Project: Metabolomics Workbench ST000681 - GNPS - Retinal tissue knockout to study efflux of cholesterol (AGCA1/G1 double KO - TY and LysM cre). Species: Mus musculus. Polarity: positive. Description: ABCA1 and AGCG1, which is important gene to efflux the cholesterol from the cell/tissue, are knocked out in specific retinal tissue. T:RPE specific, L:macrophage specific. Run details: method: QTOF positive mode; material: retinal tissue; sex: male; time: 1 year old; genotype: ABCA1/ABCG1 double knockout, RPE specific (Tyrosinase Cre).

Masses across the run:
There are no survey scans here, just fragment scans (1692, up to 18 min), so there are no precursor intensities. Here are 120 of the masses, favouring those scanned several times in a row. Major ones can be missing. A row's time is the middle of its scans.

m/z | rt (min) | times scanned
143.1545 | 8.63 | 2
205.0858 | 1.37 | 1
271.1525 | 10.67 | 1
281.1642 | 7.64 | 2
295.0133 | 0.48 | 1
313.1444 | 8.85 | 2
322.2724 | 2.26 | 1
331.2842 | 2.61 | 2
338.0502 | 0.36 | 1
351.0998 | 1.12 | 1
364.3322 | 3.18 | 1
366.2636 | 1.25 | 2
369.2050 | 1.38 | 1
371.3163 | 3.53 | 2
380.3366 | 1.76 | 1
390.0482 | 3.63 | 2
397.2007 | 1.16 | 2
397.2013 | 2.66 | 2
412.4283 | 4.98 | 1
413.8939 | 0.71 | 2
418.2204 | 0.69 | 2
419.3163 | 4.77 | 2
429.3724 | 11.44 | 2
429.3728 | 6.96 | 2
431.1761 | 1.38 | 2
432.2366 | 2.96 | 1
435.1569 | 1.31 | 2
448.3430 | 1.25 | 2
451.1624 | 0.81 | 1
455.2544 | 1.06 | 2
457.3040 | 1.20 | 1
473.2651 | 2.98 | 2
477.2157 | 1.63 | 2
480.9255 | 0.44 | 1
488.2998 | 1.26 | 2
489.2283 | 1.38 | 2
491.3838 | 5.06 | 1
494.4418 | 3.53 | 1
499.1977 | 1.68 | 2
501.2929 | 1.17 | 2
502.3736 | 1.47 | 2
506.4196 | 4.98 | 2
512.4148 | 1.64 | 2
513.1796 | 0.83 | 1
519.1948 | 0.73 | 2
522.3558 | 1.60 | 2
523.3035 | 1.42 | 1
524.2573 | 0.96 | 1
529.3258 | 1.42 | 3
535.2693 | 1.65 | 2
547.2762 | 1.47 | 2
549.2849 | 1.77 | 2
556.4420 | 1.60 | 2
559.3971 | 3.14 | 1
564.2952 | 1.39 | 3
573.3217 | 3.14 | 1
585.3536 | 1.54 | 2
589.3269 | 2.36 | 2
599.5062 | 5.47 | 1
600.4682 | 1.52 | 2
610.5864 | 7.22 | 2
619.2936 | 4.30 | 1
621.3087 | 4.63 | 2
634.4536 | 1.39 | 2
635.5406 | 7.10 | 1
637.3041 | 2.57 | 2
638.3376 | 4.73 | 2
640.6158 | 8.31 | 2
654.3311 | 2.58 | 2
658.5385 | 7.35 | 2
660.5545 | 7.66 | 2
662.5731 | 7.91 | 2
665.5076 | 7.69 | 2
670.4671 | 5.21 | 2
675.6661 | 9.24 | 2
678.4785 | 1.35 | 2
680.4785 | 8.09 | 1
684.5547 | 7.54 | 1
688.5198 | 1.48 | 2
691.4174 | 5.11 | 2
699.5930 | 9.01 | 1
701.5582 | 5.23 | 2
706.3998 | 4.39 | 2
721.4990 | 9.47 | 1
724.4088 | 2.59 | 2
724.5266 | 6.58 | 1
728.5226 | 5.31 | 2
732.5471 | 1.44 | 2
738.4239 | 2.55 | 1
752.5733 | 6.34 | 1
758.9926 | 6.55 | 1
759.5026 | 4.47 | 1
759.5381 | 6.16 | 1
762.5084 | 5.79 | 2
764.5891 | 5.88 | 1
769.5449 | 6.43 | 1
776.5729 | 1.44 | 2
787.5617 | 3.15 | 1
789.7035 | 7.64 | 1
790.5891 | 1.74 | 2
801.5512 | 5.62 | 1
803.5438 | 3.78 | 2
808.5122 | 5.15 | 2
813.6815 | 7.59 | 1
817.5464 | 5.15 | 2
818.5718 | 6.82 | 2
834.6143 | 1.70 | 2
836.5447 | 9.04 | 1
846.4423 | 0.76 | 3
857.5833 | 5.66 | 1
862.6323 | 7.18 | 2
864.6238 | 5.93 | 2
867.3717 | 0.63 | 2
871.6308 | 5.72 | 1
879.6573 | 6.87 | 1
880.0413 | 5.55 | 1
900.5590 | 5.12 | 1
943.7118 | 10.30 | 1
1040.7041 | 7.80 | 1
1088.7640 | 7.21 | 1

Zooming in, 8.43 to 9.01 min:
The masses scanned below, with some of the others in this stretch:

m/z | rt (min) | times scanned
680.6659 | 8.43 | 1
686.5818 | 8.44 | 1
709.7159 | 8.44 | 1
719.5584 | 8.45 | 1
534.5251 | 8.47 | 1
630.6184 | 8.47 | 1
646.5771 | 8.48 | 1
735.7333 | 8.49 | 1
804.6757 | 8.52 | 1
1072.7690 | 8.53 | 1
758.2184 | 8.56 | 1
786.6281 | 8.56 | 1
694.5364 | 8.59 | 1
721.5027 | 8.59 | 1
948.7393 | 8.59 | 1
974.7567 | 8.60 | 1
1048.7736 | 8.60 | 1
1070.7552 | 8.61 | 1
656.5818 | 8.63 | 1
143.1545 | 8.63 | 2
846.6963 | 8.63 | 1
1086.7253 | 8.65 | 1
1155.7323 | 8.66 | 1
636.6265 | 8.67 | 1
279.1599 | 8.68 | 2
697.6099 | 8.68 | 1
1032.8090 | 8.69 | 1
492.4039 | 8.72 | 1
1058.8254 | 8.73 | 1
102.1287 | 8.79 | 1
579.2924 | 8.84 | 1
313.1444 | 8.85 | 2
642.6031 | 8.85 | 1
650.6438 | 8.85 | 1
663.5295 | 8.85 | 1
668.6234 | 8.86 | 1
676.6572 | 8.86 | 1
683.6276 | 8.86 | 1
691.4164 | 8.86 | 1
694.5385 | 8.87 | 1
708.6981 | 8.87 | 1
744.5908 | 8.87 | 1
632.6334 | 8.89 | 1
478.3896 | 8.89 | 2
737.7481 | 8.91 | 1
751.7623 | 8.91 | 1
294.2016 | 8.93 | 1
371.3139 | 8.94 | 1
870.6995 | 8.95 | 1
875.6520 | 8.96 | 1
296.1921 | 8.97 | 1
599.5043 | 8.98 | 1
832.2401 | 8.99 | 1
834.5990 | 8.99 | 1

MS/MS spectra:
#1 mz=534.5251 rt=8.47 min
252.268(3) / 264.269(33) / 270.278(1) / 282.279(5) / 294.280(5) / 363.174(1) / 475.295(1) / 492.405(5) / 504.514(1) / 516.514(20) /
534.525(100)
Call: Ion formula C35H68NO2+; adduct and structure open. Likely class: Sphingolipids.
Fragment ions: 534.525 precursor | 516.514 C35H66NO+ (loss of H2O) | 294.280 C19H36NO+ | 282.279 C18H36NO+ | 264.269 C18H34N+ | 252.268 C17H34N+

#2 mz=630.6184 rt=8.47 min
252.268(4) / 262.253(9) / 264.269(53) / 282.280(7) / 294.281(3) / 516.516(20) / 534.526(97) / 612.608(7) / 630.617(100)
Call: Tentative composition C42H80NO2+. Likely class: Sphingolipids.
Fragment ions: 630.617 precursor | 612.608 C42H78NO+ (loss of H2O) | 534.526 C35H68NO2+ (loss of C7H12) | 516.516 C35H66NO+ | 282.280 C18H36NO+ | 264.269 C18H34N+ | 262.253 C18H32N+ | 252.268 C17H34N+

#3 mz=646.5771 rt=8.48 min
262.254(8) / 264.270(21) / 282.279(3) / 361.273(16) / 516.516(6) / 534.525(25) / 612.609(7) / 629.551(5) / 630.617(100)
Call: Reads as inorganic or metal-containing ion. This scan alone may not settle the call.

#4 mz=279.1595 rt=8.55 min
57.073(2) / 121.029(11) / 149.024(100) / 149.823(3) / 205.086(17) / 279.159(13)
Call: Ion C16H23O4+, likely [M+H]+ of C16H22O4; structure open. Likely class: Benzene and substituted derivatives.
Fragment ions: 279.159 precursor | 205.086 C12H13O3+ (loss of C4H10O) | 149.024 C8H5O3+ | 121.029 C7H5O2+
Structure candidates for C16H22O4 [M+H]+, most likely first: 0.43 Octyl hydrogen phthalate, CCCCCCCCOC(=O)c1ccccc1C(=O)O | 0.11 Dibutyl phthalate, CCCCOC(=O)c1ccccc1C(=O)OCCCC | 0.03 Diisobutyl phthalate, CC(C)COC(=O)c1ccccc1C(=O)OCC(C)C | 0.03 Butyl isobutyl phthalate, CCCCOC(=O)c1ccccc1C(=O)OCC(C)C | 0.40 other

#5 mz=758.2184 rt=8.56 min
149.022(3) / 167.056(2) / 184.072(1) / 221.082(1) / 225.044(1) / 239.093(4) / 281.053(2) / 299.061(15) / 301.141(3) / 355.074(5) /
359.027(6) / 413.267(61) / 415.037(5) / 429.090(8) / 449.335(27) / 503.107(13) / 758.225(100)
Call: Reads as siloxane background ion. This scan alone may not settle the call.

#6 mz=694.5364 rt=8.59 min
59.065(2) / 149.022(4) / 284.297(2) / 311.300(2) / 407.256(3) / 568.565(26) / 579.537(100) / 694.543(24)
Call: Ion formula C37H77NO8P+; adduct and structure open.

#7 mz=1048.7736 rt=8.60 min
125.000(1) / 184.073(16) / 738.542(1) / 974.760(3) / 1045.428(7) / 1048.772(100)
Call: Tentative composition C64H107NO8P+.
Fragment ions: 1048.772 precursor | 184.073 C5H15NO4P+

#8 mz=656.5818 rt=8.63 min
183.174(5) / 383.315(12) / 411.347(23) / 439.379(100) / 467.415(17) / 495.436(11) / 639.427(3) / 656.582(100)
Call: Lipid: TG 36:0 (C39H74O6, [M+NH4]+).
Fragment ions: 656.582 precursor | 467.415 C29H55O4+ | 439.379 C27H51O4+ | 411.347 C25H47O4+ | 383.315 C23H43O4+ | 183.174 C12H23O+

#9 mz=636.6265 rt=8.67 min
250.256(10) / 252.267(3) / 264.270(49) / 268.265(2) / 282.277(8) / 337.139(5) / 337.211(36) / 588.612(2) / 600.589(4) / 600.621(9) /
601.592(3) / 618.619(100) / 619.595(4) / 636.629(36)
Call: ceramide; Cer 18:1;O2/23:0; C41H81NO3; [M+H]+.
Fragment ions: 636.629 precursor | 618.619 C41H80NO2+ (loss of H2O) | 282.277 C18H36NO+ | 264.270 C18H34N+ | 250.256 C17H32N+

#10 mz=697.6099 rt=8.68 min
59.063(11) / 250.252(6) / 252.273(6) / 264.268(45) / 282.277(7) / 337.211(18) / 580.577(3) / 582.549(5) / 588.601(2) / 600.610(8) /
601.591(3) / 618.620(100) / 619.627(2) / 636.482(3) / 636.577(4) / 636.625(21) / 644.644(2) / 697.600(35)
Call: Ion formula C41H81N2O6+; adduct and structure open. Another ion of the same compound would help confirm this.

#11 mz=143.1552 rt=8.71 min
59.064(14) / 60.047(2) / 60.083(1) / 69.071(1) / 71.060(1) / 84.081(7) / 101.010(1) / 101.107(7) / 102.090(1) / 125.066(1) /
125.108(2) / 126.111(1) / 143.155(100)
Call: Ion C8H19N2+, likely [M+H]+ of C8H18N2; structure open.

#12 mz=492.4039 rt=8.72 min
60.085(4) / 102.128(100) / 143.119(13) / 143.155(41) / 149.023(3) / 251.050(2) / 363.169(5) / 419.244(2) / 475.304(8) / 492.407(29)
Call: Low-mass fragments fit 143.155 C8H19N2+, 102.128 C6H16N+.

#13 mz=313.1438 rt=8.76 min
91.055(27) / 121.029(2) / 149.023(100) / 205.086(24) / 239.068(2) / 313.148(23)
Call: [M+H]+ of C19H20O4; probably Benzyl butyl phthalate, CCCCOC(=O)c1ccccc1C(=O)OCc1ccccc1 or a near isomer. Likely class: Benzene and substituted derivatives.
Fragment ions: 313.148 precursor | 205.086 C12H13O3+ | 149.023 C8H5O3+ | 91.055 C7H7+
Structure candidates for C19H20O4 [M+H]+, most likely first: 0.45 Benzyl butyl phthalate, CCCCOC(=O)c1ccccc1C(=O)OCc1ccccc1 | 0.55 other

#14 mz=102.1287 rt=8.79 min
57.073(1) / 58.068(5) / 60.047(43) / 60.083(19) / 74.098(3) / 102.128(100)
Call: Tentative composition C6H16N+.

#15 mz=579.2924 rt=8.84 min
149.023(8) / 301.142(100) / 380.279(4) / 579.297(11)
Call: Tentative composition C32H44NaO8+.
Fragment ions: 579.297 precursor | 149.023 C8H5O3+

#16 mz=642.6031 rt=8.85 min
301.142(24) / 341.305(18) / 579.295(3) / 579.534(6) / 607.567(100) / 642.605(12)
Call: Tentative composition C39H80NO5+.
Fragment ions: 642.605 precursor | 607.567 C39H75O4+ (loss of H2O + NH3) | 579.534 C37H71O4+ | 341.305 C21H41O3+

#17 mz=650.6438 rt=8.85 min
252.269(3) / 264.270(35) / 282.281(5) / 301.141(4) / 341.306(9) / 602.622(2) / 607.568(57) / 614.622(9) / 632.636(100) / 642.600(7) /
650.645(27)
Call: Lipid: Cer 18:1;O2/24:0 (C42H83NO3, [M+H]+). Double-bond positions are not determined.
Fragment ions: 650.645 precursor | 632.636 C42H82NO2+ (loss of H2O) | 614.622 C42H80NO+ (loss of 2 H2O) | 341.306 C21H41O3+ | 282.281 C18H36NO+ | 264.270 C18H34N+

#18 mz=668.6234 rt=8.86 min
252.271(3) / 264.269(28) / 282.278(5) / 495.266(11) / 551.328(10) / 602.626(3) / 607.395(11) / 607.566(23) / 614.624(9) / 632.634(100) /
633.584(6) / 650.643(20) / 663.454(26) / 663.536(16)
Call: Tentative composition C41H82NO5+. This scan alone may not settle the call. Much of the strong signal is not assigned to this ion.

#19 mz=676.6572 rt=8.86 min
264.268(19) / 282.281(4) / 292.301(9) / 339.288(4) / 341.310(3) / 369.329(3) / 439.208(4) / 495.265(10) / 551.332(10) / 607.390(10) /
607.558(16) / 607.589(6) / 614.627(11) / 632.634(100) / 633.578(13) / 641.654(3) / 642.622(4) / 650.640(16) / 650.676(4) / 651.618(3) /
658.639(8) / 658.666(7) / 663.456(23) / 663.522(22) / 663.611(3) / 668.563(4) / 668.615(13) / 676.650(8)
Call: Ranked ion formulas (unconfirmed): C44H86NO3+, score 0.23.

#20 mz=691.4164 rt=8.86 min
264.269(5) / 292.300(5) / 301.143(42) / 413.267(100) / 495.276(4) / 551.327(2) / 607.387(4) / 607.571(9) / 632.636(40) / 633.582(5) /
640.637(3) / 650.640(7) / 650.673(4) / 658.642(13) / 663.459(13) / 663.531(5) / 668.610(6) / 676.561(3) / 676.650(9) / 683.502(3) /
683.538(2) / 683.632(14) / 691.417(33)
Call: Ion C40H60NaO8+, likely [M+Na]+ of C40H60O8; structure open. This scan alone may not settle the call.
Structure candidates for C40H60O8 [M+Na]+, most likely first: 0.11 CCC(C)C(=O)c1c(O)c(CC=C(C)C)c(O)c(C(CCCCC(C)C)c2c(O)c(CC=C(C)C)c(O)c(C(O)C(C)CC)c2O)c1O (in silico) | 0.89 other

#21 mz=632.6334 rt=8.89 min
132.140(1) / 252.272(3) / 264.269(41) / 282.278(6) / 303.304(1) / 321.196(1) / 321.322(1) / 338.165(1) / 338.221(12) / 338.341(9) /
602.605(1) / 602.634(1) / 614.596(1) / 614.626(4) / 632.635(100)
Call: Elutes with scan 17, and the two masses fit one molecule, C42H83NO3, as [M+H]+ there and [M+H-H2O]+ here. The ion is then C42H82NO2+.
Fragment ions: 632.635 precursor | 614.626 C42H80NO+ (loss of H2O) | 338.341 C22H44NO+ | 282.278 C18H36NO+ | 264.269 C18H34N+

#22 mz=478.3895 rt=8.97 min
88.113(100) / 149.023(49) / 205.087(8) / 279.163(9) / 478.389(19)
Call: Tentative composition C29H52NO4+.
Fragment ions: 478.389 precursor | 205.087 C12H13O3+ | 149.023 C8H5O3+ | 88.113 C5H14N+

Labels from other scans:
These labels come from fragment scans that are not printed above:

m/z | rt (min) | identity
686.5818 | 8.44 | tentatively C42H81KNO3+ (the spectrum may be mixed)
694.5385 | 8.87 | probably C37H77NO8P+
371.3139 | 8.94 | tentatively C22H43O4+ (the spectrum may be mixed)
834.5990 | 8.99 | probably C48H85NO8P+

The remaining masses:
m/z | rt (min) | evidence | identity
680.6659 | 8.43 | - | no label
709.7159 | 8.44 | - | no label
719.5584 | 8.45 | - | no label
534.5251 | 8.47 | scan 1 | C35H68NO2+
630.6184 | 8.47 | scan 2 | tentatively C42H80NO2+
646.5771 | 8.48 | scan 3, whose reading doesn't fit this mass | no label
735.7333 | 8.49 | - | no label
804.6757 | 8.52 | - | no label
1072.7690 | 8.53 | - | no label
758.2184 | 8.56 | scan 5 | probably a siloxane background ion
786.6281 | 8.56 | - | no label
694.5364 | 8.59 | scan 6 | probably C37H77NO8P+
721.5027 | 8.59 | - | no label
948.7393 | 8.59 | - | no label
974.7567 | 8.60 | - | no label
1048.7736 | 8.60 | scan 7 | tentatively C64H107NO8P+
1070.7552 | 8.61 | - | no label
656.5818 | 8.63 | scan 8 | TG 36:0, C39H74O6 [M+NH4]+
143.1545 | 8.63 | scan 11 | probably C8H18N2 [M+H]+
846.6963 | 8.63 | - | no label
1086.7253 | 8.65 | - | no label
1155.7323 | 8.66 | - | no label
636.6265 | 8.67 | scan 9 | Cer 18:1;O2/23:0, C41H81NO3 [M+H]+
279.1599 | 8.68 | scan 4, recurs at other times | probably C16H22O4 [M+H]+ (perhaps background, or a peak's tail)
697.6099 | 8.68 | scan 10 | probably C41H81N2O6+
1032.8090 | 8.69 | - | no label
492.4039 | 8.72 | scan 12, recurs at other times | no label (perhaps background, or a peak's tail)
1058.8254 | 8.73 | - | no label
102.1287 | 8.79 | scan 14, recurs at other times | tentatively C6H16N+ (perhaps background, or a peak's tail)
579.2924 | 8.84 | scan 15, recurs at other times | tentatively C32H44NaO8+ (perhaps background, or a peak's tail)
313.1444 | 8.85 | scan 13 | likely Benzyl butyl phthalate or an isomer, C19H20O4 [M+H]+, usually a lab contaminant
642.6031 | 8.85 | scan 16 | tentatively C39H80NO5+
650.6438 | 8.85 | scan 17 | Cer 18:1;O2/24:0, C42H83NO3 [M+H]+
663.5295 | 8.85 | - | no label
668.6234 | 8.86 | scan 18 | tentatively C41H82NO5+ (the spectrum may be mixed)
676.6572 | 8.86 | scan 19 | no label
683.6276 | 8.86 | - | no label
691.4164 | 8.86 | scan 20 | probably C40H60O8 [M+Na]+
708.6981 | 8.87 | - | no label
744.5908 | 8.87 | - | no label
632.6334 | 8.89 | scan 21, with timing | probably [M+H-H2O]+ of the molecule that gives 650.6438 (Cer 18:1;O2/24:0)
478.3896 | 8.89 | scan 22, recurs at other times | tentatively C29H52NO4+ (perhaps background, or a peak's tail)
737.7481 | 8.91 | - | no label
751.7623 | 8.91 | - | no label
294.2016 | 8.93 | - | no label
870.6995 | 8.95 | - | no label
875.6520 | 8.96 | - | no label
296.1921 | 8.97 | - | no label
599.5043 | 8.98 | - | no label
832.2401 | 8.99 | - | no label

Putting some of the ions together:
- At 8.85 min, 2 masses probably come from one molecule, Cer 18:1;O2/24:0 (C42H83NO3): 650.6438 [M+H]+ and 632.6334 [M+H-H2O]+.